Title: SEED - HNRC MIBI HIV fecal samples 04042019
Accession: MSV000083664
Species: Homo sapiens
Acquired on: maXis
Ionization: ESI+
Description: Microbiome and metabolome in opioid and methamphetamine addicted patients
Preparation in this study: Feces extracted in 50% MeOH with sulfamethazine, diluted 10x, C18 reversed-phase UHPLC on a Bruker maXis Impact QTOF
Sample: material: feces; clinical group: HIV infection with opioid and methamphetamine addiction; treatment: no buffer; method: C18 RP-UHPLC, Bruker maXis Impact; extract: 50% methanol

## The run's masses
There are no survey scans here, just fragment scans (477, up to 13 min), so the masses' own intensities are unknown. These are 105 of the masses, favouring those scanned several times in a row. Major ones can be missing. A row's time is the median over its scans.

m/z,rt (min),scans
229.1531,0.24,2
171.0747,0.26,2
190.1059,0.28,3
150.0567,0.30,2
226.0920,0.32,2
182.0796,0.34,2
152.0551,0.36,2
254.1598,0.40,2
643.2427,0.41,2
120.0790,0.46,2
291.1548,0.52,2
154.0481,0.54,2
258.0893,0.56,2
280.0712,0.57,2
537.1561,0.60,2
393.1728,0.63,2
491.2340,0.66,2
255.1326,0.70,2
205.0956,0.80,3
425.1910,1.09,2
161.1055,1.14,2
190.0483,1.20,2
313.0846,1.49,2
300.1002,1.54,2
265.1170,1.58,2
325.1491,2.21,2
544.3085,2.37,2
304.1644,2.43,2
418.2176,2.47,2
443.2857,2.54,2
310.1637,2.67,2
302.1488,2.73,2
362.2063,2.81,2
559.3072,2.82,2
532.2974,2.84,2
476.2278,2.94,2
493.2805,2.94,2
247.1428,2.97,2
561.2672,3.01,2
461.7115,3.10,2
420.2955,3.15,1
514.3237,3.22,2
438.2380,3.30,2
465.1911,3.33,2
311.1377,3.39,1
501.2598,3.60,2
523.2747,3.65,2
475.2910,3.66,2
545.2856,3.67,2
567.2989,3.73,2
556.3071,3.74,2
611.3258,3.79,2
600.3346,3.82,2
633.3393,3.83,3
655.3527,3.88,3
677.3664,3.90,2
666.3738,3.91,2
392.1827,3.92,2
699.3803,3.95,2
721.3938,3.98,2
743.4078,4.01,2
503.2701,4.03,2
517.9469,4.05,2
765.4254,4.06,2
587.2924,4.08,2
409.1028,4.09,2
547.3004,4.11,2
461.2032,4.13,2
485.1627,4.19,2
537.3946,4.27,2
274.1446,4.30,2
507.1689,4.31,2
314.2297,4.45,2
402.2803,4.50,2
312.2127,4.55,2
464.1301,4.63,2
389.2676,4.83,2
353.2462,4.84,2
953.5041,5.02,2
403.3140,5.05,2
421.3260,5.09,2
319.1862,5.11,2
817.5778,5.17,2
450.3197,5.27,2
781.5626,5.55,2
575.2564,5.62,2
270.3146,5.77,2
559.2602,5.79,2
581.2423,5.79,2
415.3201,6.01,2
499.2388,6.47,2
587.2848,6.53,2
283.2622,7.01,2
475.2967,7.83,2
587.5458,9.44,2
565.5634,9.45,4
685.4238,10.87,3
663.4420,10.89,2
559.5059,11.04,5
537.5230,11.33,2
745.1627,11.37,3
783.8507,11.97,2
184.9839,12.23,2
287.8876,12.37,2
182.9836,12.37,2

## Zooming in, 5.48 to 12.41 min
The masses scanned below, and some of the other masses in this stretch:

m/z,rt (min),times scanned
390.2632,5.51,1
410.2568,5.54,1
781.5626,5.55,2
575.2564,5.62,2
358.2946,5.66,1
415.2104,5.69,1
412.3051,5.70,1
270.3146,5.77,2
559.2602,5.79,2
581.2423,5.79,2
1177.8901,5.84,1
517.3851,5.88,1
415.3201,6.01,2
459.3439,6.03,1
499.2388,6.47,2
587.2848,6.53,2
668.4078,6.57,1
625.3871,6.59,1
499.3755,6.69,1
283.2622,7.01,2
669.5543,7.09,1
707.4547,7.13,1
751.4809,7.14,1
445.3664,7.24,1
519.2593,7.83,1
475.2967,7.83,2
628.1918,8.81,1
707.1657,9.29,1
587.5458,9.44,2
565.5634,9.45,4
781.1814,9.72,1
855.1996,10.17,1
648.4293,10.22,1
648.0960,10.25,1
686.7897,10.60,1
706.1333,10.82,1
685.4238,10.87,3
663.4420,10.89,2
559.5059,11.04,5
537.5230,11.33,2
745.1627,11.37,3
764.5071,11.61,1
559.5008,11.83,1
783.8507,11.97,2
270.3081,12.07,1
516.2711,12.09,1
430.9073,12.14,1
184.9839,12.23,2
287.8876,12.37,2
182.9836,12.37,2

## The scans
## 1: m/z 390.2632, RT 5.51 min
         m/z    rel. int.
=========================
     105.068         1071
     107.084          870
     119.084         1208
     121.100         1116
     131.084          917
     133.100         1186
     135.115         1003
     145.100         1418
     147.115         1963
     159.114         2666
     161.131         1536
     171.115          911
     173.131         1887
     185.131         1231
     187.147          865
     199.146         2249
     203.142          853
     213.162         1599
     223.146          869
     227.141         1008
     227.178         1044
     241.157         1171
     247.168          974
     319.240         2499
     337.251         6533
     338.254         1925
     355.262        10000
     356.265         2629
Best ion formula, uncertain: C23H36NO4+. A better scan would help confirm this. Some main peaks are unassigned, so the spectrum may be mixed.

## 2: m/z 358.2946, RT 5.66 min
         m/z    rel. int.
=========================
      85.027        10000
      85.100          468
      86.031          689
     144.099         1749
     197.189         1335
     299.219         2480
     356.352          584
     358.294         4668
Level 3: CAR 13:0 | C20H39NO4 | [M+H]+.
Fragment ions:
  85.027 C4H5O2+
  85.100 C6H13+
  144.099 C7H14NO2+
  197.189 C13H25O+
  299.219 C17H31O4+ (C3H9N lost)
  358.294 precursor

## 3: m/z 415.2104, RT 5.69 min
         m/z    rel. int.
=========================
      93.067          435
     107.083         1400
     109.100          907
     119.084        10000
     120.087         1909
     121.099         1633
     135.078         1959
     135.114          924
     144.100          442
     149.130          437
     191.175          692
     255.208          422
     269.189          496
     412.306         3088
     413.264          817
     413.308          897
Best ion formula, uncertain: C24H31O6+. (p = 0.83).
Fragment ions:
  107.083 C8H11+
  109.100 C8H13+
  119.084 C9H11+
  121.099 C9H13+
  135.078 C9H11O+
  135.114 C10H15+
  149.130 C11H17+
  255.208 C19H27+
  269.189 C19H25O+

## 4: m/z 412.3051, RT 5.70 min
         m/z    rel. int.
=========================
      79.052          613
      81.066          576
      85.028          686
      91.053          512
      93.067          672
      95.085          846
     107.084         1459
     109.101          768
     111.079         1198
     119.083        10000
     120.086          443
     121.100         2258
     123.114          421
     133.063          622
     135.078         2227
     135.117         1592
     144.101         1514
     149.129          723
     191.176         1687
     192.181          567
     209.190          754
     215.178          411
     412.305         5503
Ion formula C23H42NO5+; adduct and structure open. (p = 0.90).
Fragment ions:
  79.052 C6H7+
  85.028 C4H5O2+
  91.053 C7H7+
  95.085 C7H11+
  107.084 C8H11+
  109.101 C8H13+
  111.079 C7H11O+
  119.083 C9H11+
  121.100 C9H13+
  123.114 C9H15+
  133.063 C9H9O+
  135.078 C9H11O+
  135.117 C10H15+
  144.101 C7H14NO2+
  149.129 C11H17+
  191.176 C14H23+
  215.178 C16H23+
  412.305 precursor

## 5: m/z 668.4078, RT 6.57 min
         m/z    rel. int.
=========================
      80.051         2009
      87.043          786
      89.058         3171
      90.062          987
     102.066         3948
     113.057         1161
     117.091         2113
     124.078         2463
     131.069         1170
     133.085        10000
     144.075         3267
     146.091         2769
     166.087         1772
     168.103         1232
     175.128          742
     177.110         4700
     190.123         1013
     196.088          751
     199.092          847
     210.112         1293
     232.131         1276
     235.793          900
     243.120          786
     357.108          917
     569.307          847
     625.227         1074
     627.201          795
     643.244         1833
Low-mass fragments fit 89.058 C4H9O2+, 87.043 C4H7O2+. Possible markers: 89.058 (polyethylene glycol unit).

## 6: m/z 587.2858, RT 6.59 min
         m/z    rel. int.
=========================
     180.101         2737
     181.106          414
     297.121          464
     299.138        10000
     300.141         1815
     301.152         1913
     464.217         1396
C33H39N4O6+; most likely C33H38N4O6 as [M+H]+. No structure assigned. (p = 0.98). Class: Tetrapyrroles and derivatives.
Fragment ions:
  180.101 C10H14NO2+

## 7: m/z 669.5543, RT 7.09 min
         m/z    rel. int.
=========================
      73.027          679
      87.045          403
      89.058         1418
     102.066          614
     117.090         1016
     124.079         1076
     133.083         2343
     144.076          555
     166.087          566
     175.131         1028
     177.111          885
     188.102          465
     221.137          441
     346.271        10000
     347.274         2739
Best ion formula, uncertain: C40H74N2NaO4+. A better scan would help confirm this. (p = 0.79).
Fragment ions:
  73.027 C3H5O2+
  87.045 C4H7O2+
  117.090 C6H13O2+
  144.076 C8H11NNa+
  175.131 C9H19O3+
  188.102 C10H15NNaO+

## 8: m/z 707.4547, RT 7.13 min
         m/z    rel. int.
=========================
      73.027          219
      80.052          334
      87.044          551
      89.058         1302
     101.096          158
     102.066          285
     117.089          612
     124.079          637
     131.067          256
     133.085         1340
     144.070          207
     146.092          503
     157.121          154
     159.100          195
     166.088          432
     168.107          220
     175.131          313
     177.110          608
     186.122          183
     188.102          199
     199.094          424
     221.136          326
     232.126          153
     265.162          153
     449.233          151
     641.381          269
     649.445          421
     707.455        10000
Low-mass fragments fit 89.058 C4H9O2+, 87.044 C4H7O2+, 73.027 C3H5O2+. Possible markers: 89.058 (polyethylene glycol unit).

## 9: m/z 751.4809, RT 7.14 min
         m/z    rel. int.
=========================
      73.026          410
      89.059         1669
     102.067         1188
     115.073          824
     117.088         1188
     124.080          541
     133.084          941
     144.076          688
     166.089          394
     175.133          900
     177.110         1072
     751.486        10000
Low-mass fragments fit 89.059 C4H9O2+, 73.026 C3H5O2+. Possible markers: 89.059 (polyethylene glycol unit).

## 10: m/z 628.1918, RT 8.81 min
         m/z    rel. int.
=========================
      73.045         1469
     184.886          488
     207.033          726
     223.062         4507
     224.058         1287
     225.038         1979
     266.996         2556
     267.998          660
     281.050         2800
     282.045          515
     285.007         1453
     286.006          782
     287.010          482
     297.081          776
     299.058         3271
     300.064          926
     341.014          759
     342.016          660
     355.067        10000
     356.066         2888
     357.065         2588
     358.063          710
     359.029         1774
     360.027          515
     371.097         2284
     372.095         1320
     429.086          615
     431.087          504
Precursor ion composition C27H34NO16+; no structure assigned.
Fragment ions:
  225.038 C10H9O6+
  266.996 C7H7O11+
  282.045 C8H12NO10+
  285.007 C7H9O12+
  299.058 C9H15O11+
  356.066 C7H18NO15+

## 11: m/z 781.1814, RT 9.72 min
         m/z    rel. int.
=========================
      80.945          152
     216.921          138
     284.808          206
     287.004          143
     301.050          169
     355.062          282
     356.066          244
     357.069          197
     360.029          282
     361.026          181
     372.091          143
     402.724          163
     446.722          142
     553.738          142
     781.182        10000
Likely siloxane background ion. A better scan would help confirm this. (p = 0.90)

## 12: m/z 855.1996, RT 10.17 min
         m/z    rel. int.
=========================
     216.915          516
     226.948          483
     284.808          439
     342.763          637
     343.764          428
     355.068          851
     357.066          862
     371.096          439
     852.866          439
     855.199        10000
Likely siloxane background ion. A better scan would help confirm this. (p = 0.89)

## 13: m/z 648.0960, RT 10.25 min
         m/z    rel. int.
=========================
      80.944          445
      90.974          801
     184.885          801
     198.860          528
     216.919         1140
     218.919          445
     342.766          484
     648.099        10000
Likely inorganic or metal-containing ion. A better scan would help confirm this. (p = 0.69)

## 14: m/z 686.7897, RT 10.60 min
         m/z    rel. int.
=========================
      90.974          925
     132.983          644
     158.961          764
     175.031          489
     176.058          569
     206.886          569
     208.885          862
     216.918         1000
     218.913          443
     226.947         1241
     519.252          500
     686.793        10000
Likely inorganic or metal-containing ion. A better scan would help confirm this. (p = 0.71)

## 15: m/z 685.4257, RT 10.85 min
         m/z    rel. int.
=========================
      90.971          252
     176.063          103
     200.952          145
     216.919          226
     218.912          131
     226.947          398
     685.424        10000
Best ion formula, uncertain: C42H63NaO4P+. This ion alone may not settle the call.

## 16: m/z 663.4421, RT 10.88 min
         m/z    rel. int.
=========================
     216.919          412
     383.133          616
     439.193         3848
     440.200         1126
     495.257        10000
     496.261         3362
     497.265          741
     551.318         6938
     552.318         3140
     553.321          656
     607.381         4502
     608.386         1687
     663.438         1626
[M+H]+ of C42H63O4P, probably Tris(2,4-di-tert-butylphenyl)phosphate, CC(C)(C)c1ccc(OP(=O)(Oc2ccc(C(C)(C)C)cc2C(C)(C)C)Oc2ccc(C(C)(C)C)cc2C(C)(C)C)c(C(C)(C)C)c1. (p = 0.84).
Fragment ions:
  383.133 C22H24O4P+
  495.257 C30H40O4P+
  551.318 C34H48O4P+
  607.381 C38H56O4P+ (C4H8 lost)
Structure candidates for C42H63O4P [M+H]+, most likely first:
  Tris(2,4-di-tert-butylphenyl)phosphate, CC(C)(C)c1ccc(OP(=O)(Oc2ccc(C(C)(C)C)cc2C(C)(C)C)Oc2ccc(C(C)(C)C)cc2C(C)(C)C)c(C(C)(C)C)c1: 0.84
  something else: 0.16

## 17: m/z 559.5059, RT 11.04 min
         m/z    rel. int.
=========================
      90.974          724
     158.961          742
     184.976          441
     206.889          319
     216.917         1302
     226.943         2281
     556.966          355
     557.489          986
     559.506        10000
Likely inorganic or metal-containing ion. A better scan would help confirm this. (p = 0.78)

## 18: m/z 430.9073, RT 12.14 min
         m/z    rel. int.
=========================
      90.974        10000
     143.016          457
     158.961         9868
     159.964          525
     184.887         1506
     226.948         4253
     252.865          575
Likely inorganic or metal-containing ion. (p = 0.80)

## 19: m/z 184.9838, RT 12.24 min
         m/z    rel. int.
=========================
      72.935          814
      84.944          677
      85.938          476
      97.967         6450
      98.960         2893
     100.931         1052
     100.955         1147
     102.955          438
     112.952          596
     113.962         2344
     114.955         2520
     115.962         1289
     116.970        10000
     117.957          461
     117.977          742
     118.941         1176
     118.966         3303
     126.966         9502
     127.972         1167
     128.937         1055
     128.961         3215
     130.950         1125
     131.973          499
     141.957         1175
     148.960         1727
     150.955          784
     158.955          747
Likely inorganic or metal-containing ion. (p = 0.80)

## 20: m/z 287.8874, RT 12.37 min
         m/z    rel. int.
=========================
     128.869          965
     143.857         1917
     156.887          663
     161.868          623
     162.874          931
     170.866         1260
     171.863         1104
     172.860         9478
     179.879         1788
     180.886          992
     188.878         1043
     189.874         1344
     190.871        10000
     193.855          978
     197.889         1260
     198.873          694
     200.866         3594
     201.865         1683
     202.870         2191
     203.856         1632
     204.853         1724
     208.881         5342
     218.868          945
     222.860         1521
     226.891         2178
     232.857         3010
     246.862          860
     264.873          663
Likely inorganic or metal-containing ion. (p = 0.80)

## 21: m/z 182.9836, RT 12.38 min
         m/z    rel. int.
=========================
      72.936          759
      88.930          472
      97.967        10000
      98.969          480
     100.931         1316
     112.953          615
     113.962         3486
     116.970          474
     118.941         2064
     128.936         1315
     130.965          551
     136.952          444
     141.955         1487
Likely inorganic or metal-containing ion. (p = 0.80)

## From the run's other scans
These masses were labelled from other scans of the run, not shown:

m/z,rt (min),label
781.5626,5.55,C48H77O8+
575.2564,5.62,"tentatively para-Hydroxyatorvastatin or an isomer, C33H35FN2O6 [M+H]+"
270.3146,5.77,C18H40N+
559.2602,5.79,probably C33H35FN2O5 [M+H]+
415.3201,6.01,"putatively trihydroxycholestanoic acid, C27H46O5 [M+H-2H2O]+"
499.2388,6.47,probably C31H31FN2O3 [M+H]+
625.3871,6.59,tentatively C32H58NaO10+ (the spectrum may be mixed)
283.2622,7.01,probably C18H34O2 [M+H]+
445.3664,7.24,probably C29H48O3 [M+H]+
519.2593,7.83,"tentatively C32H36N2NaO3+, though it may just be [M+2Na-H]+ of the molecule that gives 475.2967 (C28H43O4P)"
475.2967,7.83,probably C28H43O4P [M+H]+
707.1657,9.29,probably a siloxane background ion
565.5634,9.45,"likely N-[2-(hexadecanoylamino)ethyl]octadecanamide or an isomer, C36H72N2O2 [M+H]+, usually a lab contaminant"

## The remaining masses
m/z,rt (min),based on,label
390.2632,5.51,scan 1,tentatively C23H36NO4+ (the spectrum may be mixed)
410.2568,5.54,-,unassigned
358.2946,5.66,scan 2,"CAR 13:0, C20H39NO4 [M+H]+"
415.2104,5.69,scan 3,tentatively C24H31O6+
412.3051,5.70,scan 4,C23H42NO5+
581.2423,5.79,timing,probably [M+Na]+ of the molecule that gives 559.2602 (C33H35FN2O5)
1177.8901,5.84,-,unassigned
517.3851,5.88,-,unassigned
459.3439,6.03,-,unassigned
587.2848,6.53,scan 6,probably C33H38N4O6 [M+H]+
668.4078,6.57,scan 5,unassigned
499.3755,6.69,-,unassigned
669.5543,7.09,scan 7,tentatively C40H74N2NaO4+
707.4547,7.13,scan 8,unassigned
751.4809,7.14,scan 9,unassigned
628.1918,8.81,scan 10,C27H34NO16+
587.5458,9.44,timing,"probably [M+Na]+ of the molecule that gives 565.5634 (likely N-[2-(hexadecanoylamino)ethyl]octadecanamide or an isomer), usually a lab contaminant"
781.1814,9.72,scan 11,probably a siloxane background ion
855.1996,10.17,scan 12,probably a siloxane background ion
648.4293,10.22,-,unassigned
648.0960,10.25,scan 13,probably an inorganic or metal-containing ion
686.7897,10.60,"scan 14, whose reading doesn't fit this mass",unassigned
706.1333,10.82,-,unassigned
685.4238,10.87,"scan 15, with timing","probably [M+Na]+ of the molecule that gives 663.4420 (likely Tris(2,4-di-tert-butylphenyl)phosphate), usually a lab contaminant"
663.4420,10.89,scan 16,"likely Tris(2,4-di-tert-butylphenyl)phosphate, C42H63O4P [M+H]+, usually a lab contaminant"
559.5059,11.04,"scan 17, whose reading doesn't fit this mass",unassigned
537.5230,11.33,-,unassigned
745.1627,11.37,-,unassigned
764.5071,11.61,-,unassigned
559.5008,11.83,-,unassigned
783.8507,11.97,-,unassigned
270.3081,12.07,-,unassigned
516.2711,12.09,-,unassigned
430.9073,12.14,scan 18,probably an inorganic or metal-containing ion
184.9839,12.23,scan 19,probably an inorganic or metal-containing ion
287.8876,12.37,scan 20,probably an inorganic or metal-containing ion
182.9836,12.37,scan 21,probably an inorganic or metal-containing ion

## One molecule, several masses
- At 5.79 min, 2 masses probably come from one molecule, C33H35FN2O5: 559.2602 [M+H]+ and 581.2423 [M+Na]+.
- At 9.45 min, 2 masses probably come from one molecule, likely N-[2-(hexadecanoylamino)ethyl]octadecanamide or an isomer (C36H72N2O2), usually a lab contaminant: 565.5634 [M+H]+ and 587.5458 [M+Na]+.
- At 10.89 min, 2 masses probably come from one molecule, likely Tris(2,4-di-tert-butylphenyl)phosphate (C42H63O4P), usually a lab contaminant: 663.4420 [M+H]+ and 685.4238 [M+Na]+.